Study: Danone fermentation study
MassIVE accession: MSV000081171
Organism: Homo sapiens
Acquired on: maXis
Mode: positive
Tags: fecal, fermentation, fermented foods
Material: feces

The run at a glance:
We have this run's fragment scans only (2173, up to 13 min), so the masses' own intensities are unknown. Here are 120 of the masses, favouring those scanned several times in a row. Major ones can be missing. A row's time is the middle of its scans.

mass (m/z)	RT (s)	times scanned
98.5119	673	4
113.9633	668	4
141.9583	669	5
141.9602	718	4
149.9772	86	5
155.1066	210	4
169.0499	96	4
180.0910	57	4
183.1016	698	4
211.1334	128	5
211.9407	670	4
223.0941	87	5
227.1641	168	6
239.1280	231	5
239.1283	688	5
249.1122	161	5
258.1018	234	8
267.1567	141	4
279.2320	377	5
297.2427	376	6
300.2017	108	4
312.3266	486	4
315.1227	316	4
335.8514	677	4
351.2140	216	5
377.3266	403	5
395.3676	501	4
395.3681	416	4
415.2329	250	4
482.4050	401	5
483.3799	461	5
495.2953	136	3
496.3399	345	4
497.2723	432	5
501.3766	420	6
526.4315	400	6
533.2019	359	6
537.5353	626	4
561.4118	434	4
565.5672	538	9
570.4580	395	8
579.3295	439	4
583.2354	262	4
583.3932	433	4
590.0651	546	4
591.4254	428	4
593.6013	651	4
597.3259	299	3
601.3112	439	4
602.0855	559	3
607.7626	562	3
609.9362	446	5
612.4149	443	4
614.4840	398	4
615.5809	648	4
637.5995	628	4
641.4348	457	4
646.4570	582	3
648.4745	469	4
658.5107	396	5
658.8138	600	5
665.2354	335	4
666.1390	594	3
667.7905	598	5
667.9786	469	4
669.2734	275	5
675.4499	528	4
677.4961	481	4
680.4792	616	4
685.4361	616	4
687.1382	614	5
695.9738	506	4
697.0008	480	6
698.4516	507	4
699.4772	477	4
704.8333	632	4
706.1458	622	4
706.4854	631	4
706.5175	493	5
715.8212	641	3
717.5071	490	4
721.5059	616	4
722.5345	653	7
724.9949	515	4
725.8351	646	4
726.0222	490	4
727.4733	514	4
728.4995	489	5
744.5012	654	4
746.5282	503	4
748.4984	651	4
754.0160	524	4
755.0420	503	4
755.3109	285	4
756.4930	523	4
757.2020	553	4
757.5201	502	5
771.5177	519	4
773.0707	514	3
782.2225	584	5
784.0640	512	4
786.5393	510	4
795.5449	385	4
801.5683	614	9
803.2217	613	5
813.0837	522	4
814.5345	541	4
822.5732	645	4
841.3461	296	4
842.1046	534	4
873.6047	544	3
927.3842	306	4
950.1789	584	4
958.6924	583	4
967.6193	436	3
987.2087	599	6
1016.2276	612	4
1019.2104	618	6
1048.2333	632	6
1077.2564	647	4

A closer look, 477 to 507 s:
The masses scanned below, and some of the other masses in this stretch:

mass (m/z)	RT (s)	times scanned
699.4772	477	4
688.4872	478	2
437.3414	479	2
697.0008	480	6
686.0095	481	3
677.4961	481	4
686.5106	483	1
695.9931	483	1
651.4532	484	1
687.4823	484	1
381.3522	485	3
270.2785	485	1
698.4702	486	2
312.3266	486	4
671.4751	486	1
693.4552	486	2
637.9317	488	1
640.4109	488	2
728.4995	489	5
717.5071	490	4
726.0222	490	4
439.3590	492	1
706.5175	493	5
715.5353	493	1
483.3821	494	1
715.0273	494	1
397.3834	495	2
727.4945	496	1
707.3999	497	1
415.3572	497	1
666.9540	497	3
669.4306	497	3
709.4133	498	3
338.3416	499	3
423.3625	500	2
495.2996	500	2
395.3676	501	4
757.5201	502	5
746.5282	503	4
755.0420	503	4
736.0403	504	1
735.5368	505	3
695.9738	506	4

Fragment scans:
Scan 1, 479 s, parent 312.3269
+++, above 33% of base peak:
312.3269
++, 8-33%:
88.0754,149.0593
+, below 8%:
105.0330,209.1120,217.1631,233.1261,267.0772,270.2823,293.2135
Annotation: Composition C20H42NO+; not identified further. A better scan would help confirm this.

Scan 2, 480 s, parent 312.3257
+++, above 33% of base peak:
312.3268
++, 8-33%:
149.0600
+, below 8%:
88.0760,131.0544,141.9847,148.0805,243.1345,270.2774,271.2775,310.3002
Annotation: Composition C20H42NO+; not identified further. A better scan would help confirm this.

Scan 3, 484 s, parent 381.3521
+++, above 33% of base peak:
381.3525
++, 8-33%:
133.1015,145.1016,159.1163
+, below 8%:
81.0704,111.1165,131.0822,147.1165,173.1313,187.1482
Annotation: Ion formula probably C28H45+.
Peaks:
  381.3525: C28H45+ (precursor)
  187.1482: C14H19+
  173.1313: C13H17+
  159.1163: C12H15+
  147.1165: C11H15+
  145.1016: C11H13+
  133.1015: C10H13+
  111.1165: C8H15+
  81.0704: C6H9+

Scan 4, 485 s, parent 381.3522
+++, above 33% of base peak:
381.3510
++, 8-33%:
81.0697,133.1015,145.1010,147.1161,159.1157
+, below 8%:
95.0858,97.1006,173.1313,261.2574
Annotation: C28H45+; most likely C28H48O2 as [M+H-2H2O]+. No structure assigned. Likely class: Steroids and steroid derivatives.
Structure candidates for C28H48O2 [M+H-2H2O]+, most likely first:
  CC(C)C(C)CCC(C)C1CCC2C3C(O)C=C4CC(O)CCC4(C)C3CCC12C: 0.10
  not listed: 0.90
Peaks:
  381.3510: C28H45+ (precursor)
  261.2574: C19H33+
  173.1313: C13H17+
  159.1157: C12H15+
  147.1161: C11H15+
  145.1010: C11H13+
  133.1015: C10H13+
  97.1006: C7H13+
  95.0858: C7H11+
  81.0697: C6H9+

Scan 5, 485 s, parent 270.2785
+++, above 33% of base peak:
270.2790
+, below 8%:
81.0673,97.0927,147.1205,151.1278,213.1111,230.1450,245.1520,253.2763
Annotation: Ion formula probably C17H36NO+. A better scan would help confirm this.

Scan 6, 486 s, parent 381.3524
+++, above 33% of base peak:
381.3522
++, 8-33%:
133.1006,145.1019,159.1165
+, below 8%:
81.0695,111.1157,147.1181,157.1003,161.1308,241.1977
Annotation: Ion formula probably C28H45+.
Peaks:
  381.3522: C28H45+ (precursor)
  159.1165: C12H15+
  157.1003: C12H13+
  145.1019: C11H13+
  133.1006: C10H13+
  111.1157: C8H15+
  81.0695: C6H9+

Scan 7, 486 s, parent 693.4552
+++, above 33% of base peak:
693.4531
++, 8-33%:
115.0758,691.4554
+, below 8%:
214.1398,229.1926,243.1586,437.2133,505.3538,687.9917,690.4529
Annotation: Composition C37H66NaO10+; not identified further. A better scan would help confirm this.

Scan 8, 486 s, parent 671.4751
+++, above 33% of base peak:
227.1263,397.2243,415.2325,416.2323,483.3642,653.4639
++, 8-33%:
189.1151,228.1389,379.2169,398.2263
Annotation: Composition C37H67O10+; not identified further. A better scan would help confirm this.

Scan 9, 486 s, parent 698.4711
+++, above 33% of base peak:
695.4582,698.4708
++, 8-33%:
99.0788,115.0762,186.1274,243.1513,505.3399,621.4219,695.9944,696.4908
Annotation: No annotation.

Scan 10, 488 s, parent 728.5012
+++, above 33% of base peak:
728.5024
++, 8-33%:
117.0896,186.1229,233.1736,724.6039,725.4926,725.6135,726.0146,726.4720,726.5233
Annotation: No annotation.

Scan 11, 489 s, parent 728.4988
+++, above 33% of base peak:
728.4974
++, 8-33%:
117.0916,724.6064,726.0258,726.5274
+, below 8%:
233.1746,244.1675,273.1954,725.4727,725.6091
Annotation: Low-mass fragments fit 117.0916 C6H13O2+.

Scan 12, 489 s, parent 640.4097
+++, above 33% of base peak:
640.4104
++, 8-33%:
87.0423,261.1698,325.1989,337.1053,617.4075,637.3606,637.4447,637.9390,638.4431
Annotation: Unassigned.

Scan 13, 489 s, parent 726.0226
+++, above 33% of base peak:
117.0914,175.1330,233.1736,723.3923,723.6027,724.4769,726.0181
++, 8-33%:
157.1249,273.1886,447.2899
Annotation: Low-mass fragments fit 117.0914 C6H13O2+.

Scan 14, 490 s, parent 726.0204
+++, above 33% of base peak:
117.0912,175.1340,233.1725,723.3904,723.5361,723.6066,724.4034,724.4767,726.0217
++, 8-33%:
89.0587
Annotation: Low-mass fragments fit 117.0912 C6H13O2+, 89.0587 C4H9O2+.

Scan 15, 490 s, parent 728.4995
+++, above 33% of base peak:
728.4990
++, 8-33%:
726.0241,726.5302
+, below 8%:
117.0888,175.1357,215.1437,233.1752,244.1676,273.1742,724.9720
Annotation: No confident match or formula.

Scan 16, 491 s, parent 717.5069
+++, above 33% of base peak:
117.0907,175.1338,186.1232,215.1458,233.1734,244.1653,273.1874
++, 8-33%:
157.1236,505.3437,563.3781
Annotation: No annotation.

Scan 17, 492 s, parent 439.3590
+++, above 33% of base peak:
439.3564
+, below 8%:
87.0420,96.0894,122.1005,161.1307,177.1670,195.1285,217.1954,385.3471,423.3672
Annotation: Composition C30H47O2+; not identified further. A better scan would help confirm this.

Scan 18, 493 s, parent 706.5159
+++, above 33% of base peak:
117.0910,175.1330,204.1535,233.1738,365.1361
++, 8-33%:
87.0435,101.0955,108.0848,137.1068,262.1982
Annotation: Low-mass fragments fit 137.1068 C8H13N2+, 117.0910 C6H13O2+, 87.0435 C4H7O2+.

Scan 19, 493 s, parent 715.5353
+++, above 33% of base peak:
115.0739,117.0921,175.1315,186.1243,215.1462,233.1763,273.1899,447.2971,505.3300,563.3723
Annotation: Ion formula probably C40H75O10+. This ion alone may not settle the call.

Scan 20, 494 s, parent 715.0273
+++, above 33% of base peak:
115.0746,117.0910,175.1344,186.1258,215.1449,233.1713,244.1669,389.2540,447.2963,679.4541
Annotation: Low-mass fragments fit 117.0910 C6H13O2+.

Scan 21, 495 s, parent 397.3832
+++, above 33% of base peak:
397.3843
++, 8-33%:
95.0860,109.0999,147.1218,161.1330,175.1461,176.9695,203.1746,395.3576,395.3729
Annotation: Ion formula probably C29H49+.

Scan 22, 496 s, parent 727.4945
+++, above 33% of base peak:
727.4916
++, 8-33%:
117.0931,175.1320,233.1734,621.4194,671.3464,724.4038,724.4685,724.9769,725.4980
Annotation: Not annotated.

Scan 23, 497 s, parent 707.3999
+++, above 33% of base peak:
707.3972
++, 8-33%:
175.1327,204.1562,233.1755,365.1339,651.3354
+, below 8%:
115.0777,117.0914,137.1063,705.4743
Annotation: Losses from the precursor: C4H8 to 651.3354. Low-mass fragments fit 137.1063 C8H13N2+, 117.0914 C6H13O2+.

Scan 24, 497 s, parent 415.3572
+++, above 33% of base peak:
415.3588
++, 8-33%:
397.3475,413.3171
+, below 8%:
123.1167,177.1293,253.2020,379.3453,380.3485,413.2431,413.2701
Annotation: Ion formula probably C28H47O2+.

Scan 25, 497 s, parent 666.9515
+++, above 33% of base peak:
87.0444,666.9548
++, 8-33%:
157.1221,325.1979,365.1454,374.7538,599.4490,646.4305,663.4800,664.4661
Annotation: Low-mass fragments fit 87.0444 C4H7O2+.

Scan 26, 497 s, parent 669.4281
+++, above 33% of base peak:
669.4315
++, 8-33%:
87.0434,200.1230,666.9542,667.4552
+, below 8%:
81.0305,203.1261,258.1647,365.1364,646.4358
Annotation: Low-mass fragments fit 87.0434 C4H7O2+.

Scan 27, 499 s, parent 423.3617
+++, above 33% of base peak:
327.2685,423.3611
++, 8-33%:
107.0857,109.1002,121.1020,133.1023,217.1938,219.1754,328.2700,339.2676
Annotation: C30H47O+; most likely C30H46O as [M+H]+. No structure assigned.
Peaks:
  423.3611: C30H47O+ (precursor)
  339.2676: C24H35O+ loss of C6H12
  327.2685: C23H35O+ loss of C7H12
  217.1938: C16H25+
  121.1020: C9H13+
  109.1002: C8H13+
  107.0857: C8H11+

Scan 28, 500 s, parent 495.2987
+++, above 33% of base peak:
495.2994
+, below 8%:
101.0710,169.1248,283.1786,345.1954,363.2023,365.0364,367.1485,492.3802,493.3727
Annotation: Composition C29H45NaO3P+; not identified further. This ion alone may not settle the call.

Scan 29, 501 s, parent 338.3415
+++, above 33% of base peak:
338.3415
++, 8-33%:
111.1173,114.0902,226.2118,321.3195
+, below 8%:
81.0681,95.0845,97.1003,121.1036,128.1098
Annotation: Composition C22H44NO+; not identified further.

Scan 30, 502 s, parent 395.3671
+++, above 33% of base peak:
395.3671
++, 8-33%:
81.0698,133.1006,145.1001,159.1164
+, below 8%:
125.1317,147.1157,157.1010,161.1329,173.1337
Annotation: Ion formula probably C29H47+.
Structure candidates, most likely first:
  Ikshusterol, CCC(CCC(C)C1CCC2C3C(O)C=C4CC(O)CCC4(C)C3CCC12C)C(C)C as [M+H-2H2O]+: 0.19
  Stigmast-4-ene-3,6-diol, CCC(CCC(C)C1CCC2C3CC(O)C4=CC(O)CCC4(C)C3CCC12C)C(C)C as [M+H-2H2O]+: 0.04
  CCC(CCC(C)C1CCC2C3C=CC4=CC=CCC4(C)C3CCC12C)C(C)C as [M+H]+: 0.04
  not listed: 0.73
Peaks:
  395.3671: C29H47+ (precursor)
  161.1329: C12H17+
  159.1164: C12H15+
  157.1010: C12H13+
  147.1157: C11H15+
  145.1001: C11H13+
  133.1006: C10H13+
  125.1317: C9H17+
  81.0698: C6H9+

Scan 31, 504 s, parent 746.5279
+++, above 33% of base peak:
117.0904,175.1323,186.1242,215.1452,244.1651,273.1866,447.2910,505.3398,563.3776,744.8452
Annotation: Unassigned.

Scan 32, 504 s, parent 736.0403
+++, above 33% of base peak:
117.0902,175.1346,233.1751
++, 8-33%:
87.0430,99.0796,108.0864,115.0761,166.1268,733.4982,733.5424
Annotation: Low-mass fragments fit 115.0761 C6H11O2+, 87.0430 C4H7O2+.

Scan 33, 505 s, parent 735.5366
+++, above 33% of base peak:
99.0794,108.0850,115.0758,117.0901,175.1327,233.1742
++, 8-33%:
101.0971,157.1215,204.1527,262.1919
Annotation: Low-mass fragments fit 115.0758 C6H11O2+.

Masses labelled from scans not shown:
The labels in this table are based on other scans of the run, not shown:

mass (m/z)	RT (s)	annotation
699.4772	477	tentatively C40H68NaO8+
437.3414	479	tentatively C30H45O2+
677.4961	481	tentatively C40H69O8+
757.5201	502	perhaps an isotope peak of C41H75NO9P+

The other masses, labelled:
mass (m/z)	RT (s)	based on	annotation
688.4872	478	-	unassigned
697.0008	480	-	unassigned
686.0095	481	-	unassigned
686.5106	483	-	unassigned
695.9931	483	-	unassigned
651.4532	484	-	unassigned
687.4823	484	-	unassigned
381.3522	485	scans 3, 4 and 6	probably C28H48O2 [M+H-2H2O]+
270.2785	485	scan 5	tentatively C17H36NO+
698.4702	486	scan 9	unassigned
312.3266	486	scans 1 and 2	probably C20H42NO+
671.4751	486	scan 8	probably C37H67O10+
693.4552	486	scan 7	probably C37H66NaO10+
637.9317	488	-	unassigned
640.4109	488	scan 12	unassigned
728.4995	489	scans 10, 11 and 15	unassigned
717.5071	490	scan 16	unassigned
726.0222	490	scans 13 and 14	unassigned
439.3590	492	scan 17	probably C30H47O2+
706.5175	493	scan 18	unassigned
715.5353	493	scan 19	tentatively C40H75O10+
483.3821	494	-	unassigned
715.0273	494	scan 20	unassigned
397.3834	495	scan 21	tentatively C29H49+
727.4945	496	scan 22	unassigned
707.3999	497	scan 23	unassigned
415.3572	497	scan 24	tentatively C28H47O2+
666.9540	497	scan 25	unassigned
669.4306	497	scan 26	unassigned
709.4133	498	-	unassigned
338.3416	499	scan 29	probably C22H44NO+
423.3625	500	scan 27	probably C30H46O [M+H]+
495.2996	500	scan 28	probably C29H45NaO3P+
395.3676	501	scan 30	tentatively C29H47+
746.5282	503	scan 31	unassigned
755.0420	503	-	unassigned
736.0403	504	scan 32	unassigned
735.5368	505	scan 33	unassigned
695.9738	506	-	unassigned